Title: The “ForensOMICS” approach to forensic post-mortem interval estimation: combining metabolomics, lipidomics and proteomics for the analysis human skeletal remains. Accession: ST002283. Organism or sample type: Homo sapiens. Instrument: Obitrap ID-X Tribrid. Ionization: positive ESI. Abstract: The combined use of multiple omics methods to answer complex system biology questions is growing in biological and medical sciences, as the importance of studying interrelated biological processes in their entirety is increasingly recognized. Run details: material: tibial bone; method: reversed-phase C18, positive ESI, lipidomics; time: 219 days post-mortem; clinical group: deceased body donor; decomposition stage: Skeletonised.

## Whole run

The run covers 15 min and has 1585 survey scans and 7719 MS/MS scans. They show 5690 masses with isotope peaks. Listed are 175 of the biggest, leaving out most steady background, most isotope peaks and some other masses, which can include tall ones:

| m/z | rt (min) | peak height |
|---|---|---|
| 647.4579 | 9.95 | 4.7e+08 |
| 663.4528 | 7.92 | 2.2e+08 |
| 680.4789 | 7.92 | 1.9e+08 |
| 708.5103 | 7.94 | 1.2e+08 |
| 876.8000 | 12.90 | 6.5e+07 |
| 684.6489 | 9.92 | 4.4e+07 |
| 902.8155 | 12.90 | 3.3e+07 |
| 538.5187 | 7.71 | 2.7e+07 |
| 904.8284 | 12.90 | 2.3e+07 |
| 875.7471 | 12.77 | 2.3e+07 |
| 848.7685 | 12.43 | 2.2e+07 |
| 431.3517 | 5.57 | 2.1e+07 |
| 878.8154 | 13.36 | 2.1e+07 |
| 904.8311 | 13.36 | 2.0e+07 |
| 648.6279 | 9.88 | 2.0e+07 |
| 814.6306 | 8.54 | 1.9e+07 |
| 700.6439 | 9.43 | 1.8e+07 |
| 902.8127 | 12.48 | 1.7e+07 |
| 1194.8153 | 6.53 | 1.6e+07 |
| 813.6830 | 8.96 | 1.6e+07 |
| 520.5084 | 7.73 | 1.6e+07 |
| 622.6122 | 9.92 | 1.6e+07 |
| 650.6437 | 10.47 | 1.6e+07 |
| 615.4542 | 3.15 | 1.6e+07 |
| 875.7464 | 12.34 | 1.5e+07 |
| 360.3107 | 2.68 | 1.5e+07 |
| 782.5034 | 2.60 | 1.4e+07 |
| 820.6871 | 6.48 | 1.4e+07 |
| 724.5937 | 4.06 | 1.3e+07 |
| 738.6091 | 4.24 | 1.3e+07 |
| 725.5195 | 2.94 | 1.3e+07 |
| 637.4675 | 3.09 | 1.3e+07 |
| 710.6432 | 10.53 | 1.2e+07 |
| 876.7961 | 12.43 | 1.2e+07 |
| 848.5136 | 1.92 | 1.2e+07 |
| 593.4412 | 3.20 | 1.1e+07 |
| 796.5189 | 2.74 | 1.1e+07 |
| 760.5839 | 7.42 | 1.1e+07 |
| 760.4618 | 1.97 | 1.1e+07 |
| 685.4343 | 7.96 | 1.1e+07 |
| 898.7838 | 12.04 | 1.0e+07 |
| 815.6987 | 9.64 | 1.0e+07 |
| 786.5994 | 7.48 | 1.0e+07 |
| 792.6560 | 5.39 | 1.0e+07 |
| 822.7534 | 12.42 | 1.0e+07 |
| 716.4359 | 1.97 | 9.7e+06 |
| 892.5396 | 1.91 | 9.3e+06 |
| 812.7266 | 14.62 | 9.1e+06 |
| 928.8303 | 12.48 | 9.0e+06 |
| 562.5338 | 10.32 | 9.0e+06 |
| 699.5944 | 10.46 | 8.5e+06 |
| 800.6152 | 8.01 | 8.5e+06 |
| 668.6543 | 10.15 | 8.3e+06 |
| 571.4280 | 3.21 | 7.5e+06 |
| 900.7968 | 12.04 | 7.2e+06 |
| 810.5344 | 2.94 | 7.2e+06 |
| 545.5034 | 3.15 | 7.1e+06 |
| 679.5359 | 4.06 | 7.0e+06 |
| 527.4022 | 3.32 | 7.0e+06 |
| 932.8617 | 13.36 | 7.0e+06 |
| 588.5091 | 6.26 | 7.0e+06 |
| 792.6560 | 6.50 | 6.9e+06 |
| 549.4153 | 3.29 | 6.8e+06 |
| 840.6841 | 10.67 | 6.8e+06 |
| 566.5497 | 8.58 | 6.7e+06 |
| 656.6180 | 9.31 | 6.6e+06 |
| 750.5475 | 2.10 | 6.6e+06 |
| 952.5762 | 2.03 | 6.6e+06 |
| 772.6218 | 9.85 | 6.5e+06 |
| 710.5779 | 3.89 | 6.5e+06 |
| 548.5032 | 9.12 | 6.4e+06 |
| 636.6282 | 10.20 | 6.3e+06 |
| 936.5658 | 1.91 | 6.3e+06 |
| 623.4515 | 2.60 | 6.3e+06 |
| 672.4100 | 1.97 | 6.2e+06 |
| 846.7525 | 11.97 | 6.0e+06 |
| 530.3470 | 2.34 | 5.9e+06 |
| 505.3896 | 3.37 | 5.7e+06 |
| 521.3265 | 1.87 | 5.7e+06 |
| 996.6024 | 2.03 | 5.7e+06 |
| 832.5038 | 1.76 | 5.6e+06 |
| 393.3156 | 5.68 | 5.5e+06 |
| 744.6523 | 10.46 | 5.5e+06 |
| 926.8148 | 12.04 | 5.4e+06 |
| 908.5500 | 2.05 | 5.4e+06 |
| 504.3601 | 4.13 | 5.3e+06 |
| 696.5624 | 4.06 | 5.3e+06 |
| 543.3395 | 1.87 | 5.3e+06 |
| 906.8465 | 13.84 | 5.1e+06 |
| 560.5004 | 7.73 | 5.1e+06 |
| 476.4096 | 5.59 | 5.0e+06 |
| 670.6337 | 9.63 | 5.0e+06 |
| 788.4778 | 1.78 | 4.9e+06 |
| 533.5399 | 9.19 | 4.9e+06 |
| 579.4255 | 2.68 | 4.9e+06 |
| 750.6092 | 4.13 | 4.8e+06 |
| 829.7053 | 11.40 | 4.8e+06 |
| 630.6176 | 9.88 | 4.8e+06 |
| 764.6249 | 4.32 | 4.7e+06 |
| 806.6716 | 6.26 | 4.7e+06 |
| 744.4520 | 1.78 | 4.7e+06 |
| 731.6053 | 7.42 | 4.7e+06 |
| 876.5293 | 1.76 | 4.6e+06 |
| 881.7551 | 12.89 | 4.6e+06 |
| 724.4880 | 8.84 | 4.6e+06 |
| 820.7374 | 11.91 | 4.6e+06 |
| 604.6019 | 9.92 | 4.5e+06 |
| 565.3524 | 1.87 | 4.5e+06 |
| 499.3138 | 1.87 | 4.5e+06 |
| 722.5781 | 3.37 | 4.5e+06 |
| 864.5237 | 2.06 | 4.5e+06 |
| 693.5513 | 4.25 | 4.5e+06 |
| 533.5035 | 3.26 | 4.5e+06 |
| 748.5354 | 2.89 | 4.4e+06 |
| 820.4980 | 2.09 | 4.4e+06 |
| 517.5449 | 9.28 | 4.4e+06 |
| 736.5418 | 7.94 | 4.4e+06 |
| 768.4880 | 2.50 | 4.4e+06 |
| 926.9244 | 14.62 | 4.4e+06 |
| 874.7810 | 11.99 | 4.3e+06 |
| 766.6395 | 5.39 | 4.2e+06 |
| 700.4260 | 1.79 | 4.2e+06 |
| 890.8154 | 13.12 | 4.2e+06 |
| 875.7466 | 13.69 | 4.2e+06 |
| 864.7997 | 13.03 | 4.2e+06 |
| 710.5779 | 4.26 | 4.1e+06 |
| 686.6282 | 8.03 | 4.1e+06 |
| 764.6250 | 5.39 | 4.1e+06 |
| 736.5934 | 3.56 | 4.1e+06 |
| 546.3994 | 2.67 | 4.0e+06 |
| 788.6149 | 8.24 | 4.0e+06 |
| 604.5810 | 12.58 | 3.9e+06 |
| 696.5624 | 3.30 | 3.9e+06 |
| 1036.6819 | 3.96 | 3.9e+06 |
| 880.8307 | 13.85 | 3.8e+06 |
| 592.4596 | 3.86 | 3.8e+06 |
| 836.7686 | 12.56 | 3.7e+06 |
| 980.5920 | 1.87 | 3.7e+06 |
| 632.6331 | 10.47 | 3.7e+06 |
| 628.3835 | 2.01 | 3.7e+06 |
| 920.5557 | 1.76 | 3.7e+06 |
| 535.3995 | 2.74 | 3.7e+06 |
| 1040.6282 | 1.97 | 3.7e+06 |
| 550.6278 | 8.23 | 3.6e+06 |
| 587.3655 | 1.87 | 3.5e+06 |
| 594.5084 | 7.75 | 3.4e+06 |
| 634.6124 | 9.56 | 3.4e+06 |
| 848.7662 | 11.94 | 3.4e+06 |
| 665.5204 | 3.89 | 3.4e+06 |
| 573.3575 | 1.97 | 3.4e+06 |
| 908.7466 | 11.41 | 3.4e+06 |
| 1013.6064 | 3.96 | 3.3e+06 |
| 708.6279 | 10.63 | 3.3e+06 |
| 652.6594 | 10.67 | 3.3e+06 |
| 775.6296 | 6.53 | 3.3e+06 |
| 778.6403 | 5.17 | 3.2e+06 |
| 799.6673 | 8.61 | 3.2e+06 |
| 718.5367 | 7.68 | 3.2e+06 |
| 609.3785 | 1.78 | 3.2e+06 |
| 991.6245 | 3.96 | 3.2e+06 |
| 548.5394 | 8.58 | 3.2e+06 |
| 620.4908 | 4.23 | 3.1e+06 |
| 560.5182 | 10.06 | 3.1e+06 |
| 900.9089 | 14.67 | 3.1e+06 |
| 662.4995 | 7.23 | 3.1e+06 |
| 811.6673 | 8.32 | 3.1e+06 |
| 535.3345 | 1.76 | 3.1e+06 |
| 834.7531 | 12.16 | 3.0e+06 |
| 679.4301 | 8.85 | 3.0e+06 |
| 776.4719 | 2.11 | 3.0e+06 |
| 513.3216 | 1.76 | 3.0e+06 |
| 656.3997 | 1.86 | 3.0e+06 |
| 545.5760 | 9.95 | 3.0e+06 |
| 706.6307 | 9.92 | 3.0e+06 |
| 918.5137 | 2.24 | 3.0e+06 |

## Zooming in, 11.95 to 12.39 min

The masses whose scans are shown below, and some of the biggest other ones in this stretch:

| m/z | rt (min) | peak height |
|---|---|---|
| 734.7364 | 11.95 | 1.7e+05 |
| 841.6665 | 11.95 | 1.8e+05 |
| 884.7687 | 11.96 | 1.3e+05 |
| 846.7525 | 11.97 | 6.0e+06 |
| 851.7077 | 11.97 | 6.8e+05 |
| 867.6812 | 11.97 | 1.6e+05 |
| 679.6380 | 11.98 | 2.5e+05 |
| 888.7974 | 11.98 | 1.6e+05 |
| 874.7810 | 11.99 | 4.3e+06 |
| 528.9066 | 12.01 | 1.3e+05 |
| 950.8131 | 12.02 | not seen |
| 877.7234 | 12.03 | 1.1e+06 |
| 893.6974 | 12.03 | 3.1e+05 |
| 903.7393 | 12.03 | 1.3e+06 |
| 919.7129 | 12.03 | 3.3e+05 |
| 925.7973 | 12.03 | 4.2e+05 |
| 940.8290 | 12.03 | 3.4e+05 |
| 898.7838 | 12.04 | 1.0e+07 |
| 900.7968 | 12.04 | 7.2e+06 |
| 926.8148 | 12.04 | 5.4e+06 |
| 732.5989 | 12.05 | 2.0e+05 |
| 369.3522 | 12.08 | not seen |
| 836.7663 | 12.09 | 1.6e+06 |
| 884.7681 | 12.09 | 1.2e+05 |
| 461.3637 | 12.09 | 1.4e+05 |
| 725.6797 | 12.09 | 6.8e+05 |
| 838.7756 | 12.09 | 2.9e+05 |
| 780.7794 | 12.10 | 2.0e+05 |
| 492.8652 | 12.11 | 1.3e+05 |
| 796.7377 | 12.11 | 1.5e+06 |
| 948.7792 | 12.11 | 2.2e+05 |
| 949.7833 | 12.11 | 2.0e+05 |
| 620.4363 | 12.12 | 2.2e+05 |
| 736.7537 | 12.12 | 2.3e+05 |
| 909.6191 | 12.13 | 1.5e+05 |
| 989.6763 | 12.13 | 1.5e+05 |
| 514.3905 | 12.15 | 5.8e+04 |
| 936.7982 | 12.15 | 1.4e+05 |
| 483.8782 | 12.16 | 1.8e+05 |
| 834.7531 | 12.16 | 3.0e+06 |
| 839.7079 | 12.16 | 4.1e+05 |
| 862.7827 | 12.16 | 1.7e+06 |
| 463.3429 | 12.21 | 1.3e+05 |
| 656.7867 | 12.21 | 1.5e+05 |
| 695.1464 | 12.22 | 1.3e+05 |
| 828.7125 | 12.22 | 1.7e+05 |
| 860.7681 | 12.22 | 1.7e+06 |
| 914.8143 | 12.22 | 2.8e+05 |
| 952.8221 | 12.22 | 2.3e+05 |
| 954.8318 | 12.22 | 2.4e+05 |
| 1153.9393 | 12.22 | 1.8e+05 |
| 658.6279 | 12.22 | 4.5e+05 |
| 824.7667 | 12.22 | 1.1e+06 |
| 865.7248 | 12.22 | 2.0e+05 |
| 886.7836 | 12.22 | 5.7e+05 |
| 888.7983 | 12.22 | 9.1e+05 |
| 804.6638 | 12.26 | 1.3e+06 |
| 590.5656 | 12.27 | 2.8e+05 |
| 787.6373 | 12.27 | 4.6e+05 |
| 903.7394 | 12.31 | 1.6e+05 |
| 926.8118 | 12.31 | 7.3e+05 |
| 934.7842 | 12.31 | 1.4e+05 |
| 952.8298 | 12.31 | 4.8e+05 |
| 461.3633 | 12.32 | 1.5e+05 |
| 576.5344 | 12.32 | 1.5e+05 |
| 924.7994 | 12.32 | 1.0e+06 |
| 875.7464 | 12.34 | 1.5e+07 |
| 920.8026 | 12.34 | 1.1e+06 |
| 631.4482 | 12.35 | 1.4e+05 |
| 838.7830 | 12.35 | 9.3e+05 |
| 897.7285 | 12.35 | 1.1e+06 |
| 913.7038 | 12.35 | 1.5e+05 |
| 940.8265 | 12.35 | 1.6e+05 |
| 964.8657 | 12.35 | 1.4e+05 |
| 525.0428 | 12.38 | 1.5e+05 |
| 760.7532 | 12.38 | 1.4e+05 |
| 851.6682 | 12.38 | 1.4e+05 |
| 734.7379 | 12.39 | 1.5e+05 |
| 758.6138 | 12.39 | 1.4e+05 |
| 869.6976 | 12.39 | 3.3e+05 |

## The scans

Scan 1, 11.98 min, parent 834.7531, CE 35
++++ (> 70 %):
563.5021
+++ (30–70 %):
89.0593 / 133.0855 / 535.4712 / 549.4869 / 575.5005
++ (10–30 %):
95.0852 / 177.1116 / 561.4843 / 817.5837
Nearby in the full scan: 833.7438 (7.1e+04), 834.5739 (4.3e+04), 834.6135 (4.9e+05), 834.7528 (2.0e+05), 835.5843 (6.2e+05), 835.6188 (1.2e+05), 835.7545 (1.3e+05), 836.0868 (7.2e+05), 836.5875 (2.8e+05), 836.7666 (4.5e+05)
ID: Tentative composition C52H100NO6+.
Peak formulas, by exact mass:
- 95.0852 C7H11+
- 535.4712 C34H63O4+
- 549.4869 C35H65O4+
- 561.4843 C36H65O4+
- 563.5021 C36H67O4+
- 575.5005 C37H67O4+

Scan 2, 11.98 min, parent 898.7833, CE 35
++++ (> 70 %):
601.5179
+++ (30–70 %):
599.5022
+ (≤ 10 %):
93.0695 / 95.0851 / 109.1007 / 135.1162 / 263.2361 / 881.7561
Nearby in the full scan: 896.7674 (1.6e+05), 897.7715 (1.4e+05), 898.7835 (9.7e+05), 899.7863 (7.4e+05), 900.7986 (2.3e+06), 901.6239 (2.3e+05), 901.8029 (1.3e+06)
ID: Lipid: TG 54:5 (C57H100O6, [M+NH4]+).
Peak formulas, by exact mass:
- 95.0851 C7H11+
- 109.1007 C8H13+
- 263.2361 C18H31O+
- 599.5022 C39H67O4+
- 601.5179 C39H69O4+
- 881.7561 C57H101O6+ (NH3 lost)

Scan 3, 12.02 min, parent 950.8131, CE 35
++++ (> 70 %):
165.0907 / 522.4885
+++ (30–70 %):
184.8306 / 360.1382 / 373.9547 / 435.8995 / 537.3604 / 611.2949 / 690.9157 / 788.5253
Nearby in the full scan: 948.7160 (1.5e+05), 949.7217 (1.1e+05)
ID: Tentative composition C61H108NO6+. This scan alone may not settle the call. Some main peaks are unassigned, so the spectrum may be mixed.

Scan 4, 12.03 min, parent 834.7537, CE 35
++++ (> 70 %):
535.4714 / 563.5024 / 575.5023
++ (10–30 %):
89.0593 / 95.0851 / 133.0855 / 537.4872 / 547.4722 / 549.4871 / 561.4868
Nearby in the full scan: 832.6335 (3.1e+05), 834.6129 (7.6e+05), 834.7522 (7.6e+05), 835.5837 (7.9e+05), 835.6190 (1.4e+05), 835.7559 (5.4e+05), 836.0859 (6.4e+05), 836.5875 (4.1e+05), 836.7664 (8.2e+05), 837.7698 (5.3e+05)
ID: Lipid: TG 49:2 (C52H96O6, [M+NH4]+).
Peak formulas, by exact mass:
- 95.0851 C7H11+
- 535.4714 C34H63O4+
- 537.4872 C34H65O4+
- 547.4722 C35H63O4+
- 549.4871 C35H65O4+
- 561.4868 C36H65O4+
- 563.5024 C36H67O4+
- 575.5023 C37H67O4+

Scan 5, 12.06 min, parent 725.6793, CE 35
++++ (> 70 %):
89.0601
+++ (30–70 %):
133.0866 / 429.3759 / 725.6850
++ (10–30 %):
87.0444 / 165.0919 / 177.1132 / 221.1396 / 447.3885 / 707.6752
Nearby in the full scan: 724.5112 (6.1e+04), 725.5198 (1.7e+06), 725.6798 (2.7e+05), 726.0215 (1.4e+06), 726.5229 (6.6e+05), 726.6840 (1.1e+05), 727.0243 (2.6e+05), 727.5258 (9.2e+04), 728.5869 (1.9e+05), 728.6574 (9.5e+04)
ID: Unassigned. The spectrum may be mixed.

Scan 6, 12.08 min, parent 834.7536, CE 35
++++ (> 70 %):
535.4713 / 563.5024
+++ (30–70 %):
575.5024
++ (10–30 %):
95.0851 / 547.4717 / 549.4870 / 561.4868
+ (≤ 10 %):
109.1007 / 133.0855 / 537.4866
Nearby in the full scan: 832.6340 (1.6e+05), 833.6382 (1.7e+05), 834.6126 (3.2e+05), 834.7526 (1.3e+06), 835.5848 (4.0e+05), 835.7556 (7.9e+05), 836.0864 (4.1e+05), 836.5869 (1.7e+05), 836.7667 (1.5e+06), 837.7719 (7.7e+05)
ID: [M+NH4]+ of TG 49:2, C52H96O6 (rule-based lipid annotation).
Peak formulas, by exact mass:
- 95.0851 C7H11+
- 109.1007 C8H13+
- 535.4713 C34H63O4+
- 537.4866 C34H65O4+
- 547.4717 C35H63O4+
- 549.4870 C35H65O4+
- 561.4868 C36H65O4+
- 563.5024 C36H67O4+
- 575.5024 C37H67O4+

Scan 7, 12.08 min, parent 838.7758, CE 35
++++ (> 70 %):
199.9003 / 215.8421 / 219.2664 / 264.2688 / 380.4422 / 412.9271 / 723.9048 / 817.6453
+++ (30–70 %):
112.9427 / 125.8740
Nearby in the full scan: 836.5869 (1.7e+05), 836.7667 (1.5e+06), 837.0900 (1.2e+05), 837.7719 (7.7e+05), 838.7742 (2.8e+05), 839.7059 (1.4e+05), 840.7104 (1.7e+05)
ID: Tentative composition C52H102NO6+. What was isolated is the M+2 isotope of that ion.

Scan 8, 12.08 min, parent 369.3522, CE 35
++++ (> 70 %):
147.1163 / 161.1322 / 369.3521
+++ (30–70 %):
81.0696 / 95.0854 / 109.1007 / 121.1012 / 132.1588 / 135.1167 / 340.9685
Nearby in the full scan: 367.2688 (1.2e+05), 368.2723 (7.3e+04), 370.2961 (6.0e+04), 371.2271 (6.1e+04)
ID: Ion formula C27H45+; adduct and structure open. Confidence 1.00. Class: Steroids and steroid derivatives. May be an in-source fragment.
Peak formulas, by exact mass:
- 81.0696 C6H9+
- 95.0854 C7H11+
- 109.1007 C8H13+
- 121.1012 C9H13+
- 135.1167 C10H15+
- 147.1163 C11H15+
- 161.1322 C12H17+
- 369.3521 precursor

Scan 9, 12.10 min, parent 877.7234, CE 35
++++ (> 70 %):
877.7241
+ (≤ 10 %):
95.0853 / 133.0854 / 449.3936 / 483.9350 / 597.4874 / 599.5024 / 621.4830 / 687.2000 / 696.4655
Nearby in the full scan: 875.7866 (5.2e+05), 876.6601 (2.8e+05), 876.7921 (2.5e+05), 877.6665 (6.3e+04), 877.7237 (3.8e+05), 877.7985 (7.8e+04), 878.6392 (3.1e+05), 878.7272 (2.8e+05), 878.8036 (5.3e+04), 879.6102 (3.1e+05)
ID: Likely formula C55H98O6 ([M+Na]+, ion C55H98NaO6+). Confidence 0.92. Class: Glycerolipids. This scan alone may not settle the call.
Peak formulas, by exact mass:
- 95.0853 C7H11+
- 449.3936 C27H54NaO3+
- 597.4874 C39H65O4+
- 599.5024 C39H67O4+
- 621.4830 C39H66NaO4+
- 877.7241 precursor

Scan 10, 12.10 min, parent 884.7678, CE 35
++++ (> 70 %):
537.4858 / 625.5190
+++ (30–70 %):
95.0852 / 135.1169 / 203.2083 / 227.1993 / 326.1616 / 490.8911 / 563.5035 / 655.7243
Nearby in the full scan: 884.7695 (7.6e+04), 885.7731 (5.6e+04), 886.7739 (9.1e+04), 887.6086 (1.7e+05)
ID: Likely formula C56H98O6 ([M+NH4]+, ion C56H102NO6+). Confidence 1.00.
Peak formulas, by exact mass:
- 95.0852 C7H11+
- 135.1169 C10H15+
- 227.1993 C14H27O2+
- 537.4858 C34H65O4+
- 563.5035 C36H67O4+
- 625.5190 C41H69O4+

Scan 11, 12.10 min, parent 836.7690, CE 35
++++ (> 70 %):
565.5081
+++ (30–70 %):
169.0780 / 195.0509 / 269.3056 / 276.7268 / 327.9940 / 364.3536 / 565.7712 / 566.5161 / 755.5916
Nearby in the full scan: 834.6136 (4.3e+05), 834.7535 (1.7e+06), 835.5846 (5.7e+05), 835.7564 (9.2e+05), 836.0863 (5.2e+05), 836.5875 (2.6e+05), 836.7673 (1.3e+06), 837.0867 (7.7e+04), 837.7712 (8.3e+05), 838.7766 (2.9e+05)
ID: Tentative composition C52H102NO6+. Some main peaks are unassigned, so the spectrum may be mixed.

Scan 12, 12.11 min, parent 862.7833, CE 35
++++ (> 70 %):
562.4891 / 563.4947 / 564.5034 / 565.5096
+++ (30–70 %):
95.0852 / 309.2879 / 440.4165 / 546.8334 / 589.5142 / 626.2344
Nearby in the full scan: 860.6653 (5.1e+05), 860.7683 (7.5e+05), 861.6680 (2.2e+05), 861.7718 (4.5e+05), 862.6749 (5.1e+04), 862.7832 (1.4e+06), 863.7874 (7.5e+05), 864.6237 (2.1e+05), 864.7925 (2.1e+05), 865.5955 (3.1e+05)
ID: Tentative composition C54H104NO6+.

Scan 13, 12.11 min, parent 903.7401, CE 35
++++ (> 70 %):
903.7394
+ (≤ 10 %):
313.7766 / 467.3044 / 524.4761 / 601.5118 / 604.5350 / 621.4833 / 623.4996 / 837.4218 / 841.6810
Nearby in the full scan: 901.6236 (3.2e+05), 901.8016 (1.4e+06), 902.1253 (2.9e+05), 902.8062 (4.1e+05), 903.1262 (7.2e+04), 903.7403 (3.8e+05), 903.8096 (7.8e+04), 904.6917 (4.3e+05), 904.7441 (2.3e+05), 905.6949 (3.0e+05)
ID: Appears at about the same time as scan 2, and the two masses fit one molecule, C57H100O6, as [M+NH4]+ there and [M+Na]+ here. So this ion is probably C57H100NaO6+.

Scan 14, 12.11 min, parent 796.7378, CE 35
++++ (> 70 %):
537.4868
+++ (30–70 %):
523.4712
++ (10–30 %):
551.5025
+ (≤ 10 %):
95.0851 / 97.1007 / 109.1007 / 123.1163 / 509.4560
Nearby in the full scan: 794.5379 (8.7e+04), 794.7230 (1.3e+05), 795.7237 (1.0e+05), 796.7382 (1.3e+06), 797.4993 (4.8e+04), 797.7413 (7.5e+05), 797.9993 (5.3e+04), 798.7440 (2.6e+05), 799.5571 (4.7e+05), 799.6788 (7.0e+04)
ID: Lipid: TG 46:0 (C49H94O6, [M+NH4]+). Only the total of carbons and double bonds is known.
Peak formulas, by exact mass:
- 95.0851 C7H11+
- 109.1007 C8H13+
- 509.4560 C32H61O4+
- 523.4712 C33H63O4+
- 537.4868 C34H65O4+
- 551.5025 C35H67O4+

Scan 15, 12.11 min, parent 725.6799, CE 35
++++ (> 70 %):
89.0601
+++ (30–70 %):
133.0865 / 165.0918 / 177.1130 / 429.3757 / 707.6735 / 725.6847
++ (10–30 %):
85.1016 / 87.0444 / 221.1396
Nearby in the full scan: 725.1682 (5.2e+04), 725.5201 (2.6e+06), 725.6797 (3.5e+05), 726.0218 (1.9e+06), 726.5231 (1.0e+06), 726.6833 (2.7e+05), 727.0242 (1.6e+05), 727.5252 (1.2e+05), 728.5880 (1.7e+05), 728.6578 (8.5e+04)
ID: Small ions: 87.0444 C4H7O2+. The spectrum may be mixed.

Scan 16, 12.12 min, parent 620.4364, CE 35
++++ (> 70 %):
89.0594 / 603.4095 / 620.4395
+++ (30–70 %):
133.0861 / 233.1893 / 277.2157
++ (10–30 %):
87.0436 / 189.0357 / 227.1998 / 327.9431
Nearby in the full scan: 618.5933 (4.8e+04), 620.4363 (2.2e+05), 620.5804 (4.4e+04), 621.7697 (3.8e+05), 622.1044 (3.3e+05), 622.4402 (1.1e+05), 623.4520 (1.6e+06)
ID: Neutral losses: NH3 to 603.4095. Small ions: 89.0594 C4H9O2+, 87.0436 C4H7O2+.

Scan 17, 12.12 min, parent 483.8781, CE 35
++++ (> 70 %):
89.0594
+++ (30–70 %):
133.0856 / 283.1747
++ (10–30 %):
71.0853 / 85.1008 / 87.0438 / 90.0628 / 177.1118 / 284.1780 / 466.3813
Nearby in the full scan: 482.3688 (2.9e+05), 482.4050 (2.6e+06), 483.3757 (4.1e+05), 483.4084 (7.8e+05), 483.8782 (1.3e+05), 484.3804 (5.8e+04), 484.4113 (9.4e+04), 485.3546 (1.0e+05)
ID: Small ions: 89.0594 C4H9O2+, 87.0438 C4H7O2+, 85.1008 C6H13+, 71.0853 C5H11+. The spectrum may be mixed.

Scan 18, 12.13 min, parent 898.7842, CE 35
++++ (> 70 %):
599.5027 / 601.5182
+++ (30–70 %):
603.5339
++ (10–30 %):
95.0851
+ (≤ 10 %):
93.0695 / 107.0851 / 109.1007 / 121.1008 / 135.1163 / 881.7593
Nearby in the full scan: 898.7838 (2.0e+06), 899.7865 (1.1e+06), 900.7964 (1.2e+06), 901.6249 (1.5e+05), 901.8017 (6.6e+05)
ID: triacylglycerol; TG 54:5; C57H100O6; [M+NH4]+.
Peak formulas, by exact mass:
- 93.0695 C7H9+
- 95.0851 C7H11+
- 107.0851 C8H11+
- 109.1007 C8H13+
- 121.1008 C9H13+
- 135.1163 C10H15+
- 599.5027 C39H67O4+
- 601.5182 C39H69O4+
- 603.5339 C39H71O4+
- 881.7593 C57H101O6+ (NH3 lost)

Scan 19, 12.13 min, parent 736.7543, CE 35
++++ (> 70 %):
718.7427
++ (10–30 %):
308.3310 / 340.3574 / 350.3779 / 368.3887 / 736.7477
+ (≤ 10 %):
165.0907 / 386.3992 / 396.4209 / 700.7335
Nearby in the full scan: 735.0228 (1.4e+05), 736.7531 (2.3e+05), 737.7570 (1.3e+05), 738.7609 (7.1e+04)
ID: Likely formula C48H97NO3 ([M+H]+, ion C48H98NO3+). Confidence 0.96.
Peak formulas, by exact mass:
- 308.3310 C21H42N+
- 340.3574 C22H46NO+
- 350.3779 C24H48N+
- 368.3887 C24H50NO+
- 718.7427 C48H96NO2+ (H2O lost)
- 736.7477 precursor

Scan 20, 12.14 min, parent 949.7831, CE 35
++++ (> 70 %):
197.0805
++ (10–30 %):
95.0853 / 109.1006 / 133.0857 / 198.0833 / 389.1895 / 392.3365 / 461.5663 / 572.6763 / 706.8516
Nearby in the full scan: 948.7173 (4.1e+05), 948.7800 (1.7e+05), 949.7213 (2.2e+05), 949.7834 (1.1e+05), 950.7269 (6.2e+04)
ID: Small ions: 109.1006 C8H13+, 95.0853 C7H11+. The spectrum may be mixed.

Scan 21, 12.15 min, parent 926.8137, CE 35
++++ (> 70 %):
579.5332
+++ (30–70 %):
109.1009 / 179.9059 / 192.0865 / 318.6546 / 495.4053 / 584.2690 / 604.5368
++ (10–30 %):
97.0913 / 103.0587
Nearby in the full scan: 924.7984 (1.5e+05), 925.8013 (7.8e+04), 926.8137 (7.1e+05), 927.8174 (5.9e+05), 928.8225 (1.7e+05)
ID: Tentative composition C59H108NO6+. Confidence 0.65.
Peak formulas, by exact mass:
- 109.1009 C8H13+
- 192.0865 C7H14NO5+
- 495.4053 C33H53NO2+•
- 579.5332 C37H71O4+

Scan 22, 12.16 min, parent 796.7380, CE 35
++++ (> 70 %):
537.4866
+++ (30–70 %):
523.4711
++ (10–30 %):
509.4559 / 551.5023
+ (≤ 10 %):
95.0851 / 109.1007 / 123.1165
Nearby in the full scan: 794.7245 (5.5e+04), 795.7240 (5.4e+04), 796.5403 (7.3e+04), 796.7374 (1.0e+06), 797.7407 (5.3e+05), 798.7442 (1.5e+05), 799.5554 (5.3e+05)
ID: [M+NH4]+ of TG 46:0, C49H94O6 (rule-based lipid annotation).
Peak formulas, by exact mass:
- 95.0851 C7H11+
- 109.1007 C8H13+
- 509.4559 C32H61O4+
- 523.4711 C33H63O4+
- 537.4866 C34H65O4+
- 551.5023 C35H67O4+

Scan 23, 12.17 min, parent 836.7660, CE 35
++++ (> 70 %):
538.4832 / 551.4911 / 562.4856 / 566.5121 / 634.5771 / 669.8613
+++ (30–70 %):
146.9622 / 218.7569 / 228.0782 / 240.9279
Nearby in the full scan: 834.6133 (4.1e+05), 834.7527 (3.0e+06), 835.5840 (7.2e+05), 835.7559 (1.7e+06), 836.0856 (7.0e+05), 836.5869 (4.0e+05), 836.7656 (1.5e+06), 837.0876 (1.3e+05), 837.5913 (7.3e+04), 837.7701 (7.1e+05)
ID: Tentative composition C52H102NO6+. This scan alone may not settle the call. Some main peaks are unassigned, so the spectrum may be mixed.

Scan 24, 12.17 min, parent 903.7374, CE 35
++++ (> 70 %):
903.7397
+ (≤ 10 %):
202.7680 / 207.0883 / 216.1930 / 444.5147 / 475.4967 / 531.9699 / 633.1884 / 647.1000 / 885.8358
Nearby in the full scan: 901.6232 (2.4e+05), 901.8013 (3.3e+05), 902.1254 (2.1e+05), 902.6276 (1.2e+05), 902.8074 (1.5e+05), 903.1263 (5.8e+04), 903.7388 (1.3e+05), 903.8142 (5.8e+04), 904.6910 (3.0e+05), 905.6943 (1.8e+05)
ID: Appears at about the same time as scan 2, and together they fit one molecule, C57H100O6, as [M+NH4]+ there and [M+Na]+ here. So this ion is probably C57H100NaO6+.

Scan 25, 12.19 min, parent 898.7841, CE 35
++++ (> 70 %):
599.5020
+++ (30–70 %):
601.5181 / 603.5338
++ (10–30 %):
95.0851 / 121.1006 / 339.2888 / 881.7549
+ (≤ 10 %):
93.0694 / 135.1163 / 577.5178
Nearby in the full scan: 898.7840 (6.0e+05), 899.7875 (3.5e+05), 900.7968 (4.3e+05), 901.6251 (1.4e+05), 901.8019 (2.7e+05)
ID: Level 3: TG 54:5 | C57H100O6 | [M+NH4]+.
Peak formulas, by exact mass:
- 93.0694 C7H9+
- 95.0851 C7H11+
- 121.1006 C9H13+
- 135.1163 C10H15+
- 339.2888 C21H39O3+
- 577.5178 C37H69O4+
- 599.5020 C39H67O4+
- 601.5181 C39H69O4+
- 603.5338 C39H71O4+
- 881.7549 C57H101O6+ (NH3 lost)

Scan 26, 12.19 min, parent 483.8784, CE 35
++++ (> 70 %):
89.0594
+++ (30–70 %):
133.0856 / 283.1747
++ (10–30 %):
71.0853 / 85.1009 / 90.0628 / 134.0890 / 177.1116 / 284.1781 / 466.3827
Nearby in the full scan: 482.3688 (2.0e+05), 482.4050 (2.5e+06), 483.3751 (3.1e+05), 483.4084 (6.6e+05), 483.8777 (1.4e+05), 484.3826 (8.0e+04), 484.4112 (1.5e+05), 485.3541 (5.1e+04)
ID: Small ions: 89.0594 C4H9O2+, 85.1009 C6H13+, 71.0853 C5H11+. The spectrum may be mixed.

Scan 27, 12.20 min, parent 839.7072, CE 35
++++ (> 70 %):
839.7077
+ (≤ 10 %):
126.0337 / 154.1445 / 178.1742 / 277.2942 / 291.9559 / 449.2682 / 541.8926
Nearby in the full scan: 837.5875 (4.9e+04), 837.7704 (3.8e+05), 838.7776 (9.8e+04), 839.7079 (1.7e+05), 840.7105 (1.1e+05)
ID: Comes out with scan 4, and together they fit one molecule, C52H96O6, as [M+NH4]+ there and [M+Na]+ here. So this ion is probably C52H96NaO6+.

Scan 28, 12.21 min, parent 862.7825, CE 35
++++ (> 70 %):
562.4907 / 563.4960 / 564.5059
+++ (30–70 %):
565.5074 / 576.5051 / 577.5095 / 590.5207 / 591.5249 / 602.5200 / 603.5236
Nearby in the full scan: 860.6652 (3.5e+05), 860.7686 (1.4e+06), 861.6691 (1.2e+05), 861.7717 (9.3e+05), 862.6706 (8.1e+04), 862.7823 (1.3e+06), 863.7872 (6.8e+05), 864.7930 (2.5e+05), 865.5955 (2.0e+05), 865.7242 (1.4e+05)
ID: Ion formula C54H104NO6+; adduct and structure open.

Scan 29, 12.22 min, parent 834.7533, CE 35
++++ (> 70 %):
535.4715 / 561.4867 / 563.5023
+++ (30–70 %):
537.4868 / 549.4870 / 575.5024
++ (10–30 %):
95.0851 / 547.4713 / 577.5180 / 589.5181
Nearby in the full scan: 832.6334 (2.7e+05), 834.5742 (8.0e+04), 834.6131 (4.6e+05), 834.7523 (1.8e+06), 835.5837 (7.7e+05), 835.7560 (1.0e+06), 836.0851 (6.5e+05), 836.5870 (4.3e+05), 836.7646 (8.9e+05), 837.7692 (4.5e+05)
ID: Level 3: TG 49:2 | C52H96O6 | [M+NH4]+.
Peak formulas, by exact mass:
- 95.0851 C7H11+
- 535.4715 C34H63O4+
- 537.4868 C34H65O4+
- 547.4713 C35H63O4+
- 549.4870 C35H65O4+
- 561.4867 C36H65O4+
- 563.5023 C36H67O4+
- 575.5024 C37H67O4+
- 577.5180 C37H69O4+
- 589.5181 C38H69O4+

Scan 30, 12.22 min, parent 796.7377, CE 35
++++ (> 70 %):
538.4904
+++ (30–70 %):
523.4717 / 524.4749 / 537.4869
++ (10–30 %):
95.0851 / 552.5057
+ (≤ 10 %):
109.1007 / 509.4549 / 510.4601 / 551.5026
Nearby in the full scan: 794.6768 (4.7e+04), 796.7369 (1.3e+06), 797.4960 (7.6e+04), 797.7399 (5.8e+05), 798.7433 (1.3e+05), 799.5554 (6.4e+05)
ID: Lipid: TG 46:0 (C49H94O6, [M+NH4]+).
Peak formulas, by exact mass:
- 95.0851 C7H11+
- 109.1007 C8H13+
- 509.4549 C32H61O4+
- 523.4717 C33H63O4+
- 537.4869 C34H65O4+
- 551.5026 C35H67O4+

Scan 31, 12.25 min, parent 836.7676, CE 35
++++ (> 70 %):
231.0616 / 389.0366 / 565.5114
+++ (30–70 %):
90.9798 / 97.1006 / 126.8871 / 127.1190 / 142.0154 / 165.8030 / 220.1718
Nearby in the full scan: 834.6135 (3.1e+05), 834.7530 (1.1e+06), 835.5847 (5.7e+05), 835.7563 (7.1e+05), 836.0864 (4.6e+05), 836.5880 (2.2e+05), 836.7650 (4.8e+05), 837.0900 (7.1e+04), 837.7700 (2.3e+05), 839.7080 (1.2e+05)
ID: Tentative composition C52H102NO6+. Some main peaks are unassigned, so the spectrum may be mixed.

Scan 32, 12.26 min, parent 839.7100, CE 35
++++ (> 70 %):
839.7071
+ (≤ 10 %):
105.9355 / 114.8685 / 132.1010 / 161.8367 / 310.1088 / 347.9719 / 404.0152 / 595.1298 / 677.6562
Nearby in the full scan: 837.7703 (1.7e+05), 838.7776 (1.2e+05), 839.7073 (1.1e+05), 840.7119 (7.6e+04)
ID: This mass peaks at the same time as that of scan 4, and the two masses fit one molecule, C52H96O6, as [M+NH4]+ there and [M+Na]+ here. That would make the ion C52H96NaO6+.

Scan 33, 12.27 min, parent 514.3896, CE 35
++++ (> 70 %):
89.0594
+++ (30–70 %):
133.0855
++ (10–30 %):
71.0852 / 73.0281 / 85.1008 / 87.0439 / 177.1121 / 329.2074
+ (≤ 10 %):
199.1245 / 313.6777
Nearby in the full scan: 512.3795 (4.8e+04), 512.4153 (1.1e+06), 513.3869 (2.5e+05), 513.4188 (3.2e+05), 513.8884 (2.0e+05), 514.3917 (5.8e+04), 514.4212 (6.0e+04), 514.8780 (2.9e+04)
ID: Small ions: 89.0594 C4H9O2+, 87.0439 C4H7O2+, 85.1008 C6H13+, 73.0281 C3H5O2+, 71.0852 C5H11+. The spectrum may be mixed.

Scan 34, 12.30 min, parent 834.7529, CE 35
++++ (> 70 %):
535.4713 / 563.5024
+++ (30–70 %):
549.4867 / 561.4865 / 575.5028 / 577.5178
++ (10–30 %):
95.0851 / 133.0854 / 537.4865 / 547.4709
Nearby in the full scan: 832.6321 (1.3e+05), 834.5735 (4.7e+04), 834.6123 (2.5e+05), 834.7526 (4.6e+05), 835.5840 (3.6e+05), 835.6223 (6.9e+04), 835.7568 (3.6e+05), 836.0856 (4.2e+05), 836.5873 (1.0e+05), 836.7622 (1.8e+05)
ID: [M+NH4]+ of TG 49:2, C52H96O6 (rule-based lipid annotation).
Peak formulas, by exact mass:
- 95.0851 C7H11+
- 535.4713 C34H63O4+
- 537.4865 C34H65O4+
- 547.4709 C35H63O4+
- 549.4867 C35H65O4+
- 561.4865 C36H65O4+
- 563.5024 C36H67O4+
- 575.5028 C37H67O4+
- 577.5178 C37H69O4+

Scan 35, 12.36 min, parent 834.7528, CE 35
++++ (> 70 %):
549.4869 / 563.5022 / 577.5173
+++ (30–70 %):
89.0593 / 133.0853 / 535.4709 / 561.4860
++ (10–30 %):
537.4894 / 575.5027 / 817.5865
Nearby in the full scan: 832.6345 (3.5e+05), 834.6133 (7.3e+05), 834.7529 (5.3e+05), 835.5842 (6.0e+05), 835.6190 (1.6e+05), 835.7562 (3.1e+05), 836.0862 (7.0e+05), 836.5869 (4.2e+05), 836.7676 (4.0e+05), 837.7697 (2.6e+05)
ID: Likely formula C52H96O6 ([M+NH4]+, ion C52H100NO6+). Confidence 0.99. Class: Glycerolipids.
Peak formulas, by exact mass:
- 535.4709 C34H63O4+
- 549.4869 C35H65O4+
- 561.4860 C36H65O4+
- 563.5022 C36H67O4+
- 575.5027 C37H67O4+
- 577.5173 C37H69O4+

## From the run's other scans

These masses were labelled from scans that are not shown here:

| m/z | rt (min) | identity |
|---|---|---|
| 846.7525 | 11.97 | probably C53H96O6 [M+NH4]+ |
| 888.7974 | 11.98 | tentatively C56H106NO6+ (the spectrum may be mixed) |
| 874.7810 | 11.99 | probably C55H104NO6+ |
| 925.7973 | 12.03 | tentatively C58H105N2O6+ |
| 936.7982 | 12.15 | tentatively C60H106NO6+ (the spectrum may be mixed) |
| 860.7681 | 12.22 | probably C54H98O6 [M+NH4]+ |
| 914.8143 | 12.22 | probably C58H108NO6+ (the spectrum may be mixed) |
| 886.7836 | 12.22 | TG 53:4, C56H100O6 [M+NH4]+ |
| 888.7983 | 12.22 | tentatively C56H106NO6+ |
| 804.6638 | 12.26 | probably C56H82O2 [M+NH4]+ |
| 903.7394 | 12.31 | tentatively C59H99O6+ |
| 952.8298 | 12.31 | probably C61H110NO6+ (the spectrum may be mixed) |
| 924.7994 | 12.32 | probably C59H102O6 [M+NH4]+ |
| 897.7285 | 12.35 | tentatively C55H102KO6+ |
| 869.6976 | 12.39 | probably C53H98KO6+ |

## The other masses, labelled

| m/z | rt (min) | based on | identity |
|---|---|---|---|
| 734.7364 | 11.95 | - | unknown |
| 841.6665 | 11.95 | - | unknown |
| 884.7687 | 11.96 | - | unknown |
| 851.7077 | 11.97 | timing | probably [M+Na]+ of the molecule that gives 846.7525 (C53H96O6) |
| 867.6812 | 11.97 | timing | probably [M+K]+ of the molecule that gives 846.7525 (C53H96O6) |
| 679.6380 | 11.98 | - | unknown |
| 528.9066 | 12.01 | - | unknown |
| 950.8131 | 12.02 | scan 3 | tentatively C61H108NO6+ (the spectrum may be mixed) (not in the survey scan, so doubtful) |
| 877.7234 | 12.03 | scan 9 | probably C55H98O6 [M+Na]+ |
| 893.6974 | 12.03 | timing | probably [M+K]+ of the molecule that gives 877.7234 (C55H98O6) |
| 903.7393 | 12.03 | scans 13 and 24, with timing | probably [M+Na]+ of the molecule that gives 898.7838 (TG 54:5) |
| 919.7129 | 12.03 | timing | probably [M+K]+ of the molecule that gives 898.7838 (TG 54:5) |
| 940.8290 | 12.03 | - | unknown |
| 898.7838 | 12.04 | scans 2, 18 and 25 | TG 54:5, C57H100O6 [M+NH4]+ |
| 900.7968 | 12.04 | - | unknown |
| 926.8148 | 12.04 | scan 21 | tentatively C59H108NO6+ |
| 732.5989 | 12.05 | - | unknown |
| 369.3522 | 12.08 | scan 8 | C27H45+ (not in the survey scan, so doubtful) |
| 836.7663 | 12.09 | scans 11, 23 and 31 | tentatively C52H102NO6+ (the spectrum may be mixed) |
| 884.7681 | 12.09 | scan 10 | probably C56H98O6 [M+NH4]+ |
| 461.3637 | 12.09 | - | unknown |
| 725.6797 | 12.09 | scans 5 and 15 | unknown |
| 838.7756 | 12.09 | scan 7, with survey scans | probably an isotope peak of 836.7663 |
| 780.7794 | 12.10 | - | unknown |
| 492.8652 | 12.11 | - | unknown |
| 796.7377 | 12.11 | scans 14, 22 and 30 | TG 46:0, C49H94O6 [M+NH4]+ |
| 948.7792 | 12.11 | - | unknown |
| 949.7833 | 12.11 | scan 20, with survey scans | probably an isotope peak of 948.7792 |
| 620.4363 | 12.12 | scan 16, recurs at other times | unknown (perhaps background, or a peak's tail) |
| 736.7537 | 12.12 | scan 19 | probably C48H97NO3 [M+H]+ |
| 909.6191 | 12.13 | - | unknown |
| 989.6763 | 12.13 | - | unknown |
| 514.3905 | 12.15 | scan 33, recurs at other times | unknown (perhaps background, or a peak's tail) |
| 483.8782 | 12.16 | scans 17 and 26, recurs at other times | unknown (perhaps background, or a peak's tail) |
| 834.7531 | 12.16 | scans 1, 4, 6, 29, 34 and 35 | TG 49:2, C52H96O6 [M+NH4]+ |
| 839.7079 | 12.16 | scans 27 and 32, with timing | probably [M+Na]+ of the molecule that gives 834.7531 (TG 49:2) |
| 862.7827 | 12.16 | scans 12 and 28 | tentatively C54H104NO6+ |
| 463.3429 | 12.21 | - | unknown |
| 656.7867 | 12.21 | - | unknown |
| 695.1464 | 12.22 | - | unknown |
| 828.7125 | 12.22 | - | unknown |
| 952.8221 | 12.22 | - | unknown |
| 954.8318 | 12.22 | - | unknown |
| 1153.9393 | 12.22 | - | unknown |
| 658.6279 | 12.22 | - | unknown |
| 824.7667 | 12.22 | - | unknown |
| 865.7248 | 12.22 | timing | probably [M+Na]+ of the molecule that gives 860.7681 (C54H98O6) |
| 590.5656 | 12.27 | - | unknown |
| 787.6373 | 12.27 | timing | probably [M+H]+ of the molecule that gives 804.6638 (C56H82O2) |
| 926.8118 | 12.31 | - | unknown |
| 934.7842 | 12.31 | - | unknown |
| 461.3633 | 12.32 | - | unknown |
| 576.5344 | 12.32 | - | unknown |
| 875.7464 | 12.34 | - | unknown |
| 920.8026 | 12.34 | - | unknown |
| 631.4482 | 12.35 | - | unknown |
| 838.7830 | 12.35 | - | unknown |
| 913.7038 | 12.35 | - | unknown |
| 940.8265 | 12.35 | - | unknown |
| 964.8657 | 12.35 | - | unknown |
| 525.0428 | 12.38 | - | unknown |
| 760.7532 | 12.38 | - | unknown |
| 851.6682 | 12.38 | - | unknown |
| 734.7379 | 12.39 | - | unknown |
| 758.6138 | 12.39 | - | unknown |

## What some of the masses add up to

- At 11.97 min, 3 masses probably come from one molecule, C53H96O6: 846.7525 [M+NH4]+, 851.7077 [M+Na]+ and 867.6812 [M+K]+.
- At 12.03 min, 2 masses probably come from one molecule, C55H98O6: 877.7234 [M+Na]+ and 893.6974 [M+K]+.
- At 12.04 min, 3 masses probably come from one molecule, TG 54:5 (C57H100O6): 898.7838 [M+NH4]+, 903.7393 [M+Na]+ and 919.7129 [M+K]+.
- At 12.16 min, 2 masses probably come from one molecule, TG 49:2 (C52H96O6): 834.7531 [M+NH4]+ and 839.7079 [M+Na]+.
- At 12.22 min, 2 masses probably come from one molecule, C54H98O6: 860.7681 [M+NH4]+ and 865.7248 [M+Na]+.
- At 12.26 min, 2 masses probably come from one molecule, C56H82O2: 804.6638 [M+NH4]+ and 787.6373 [M+H]+.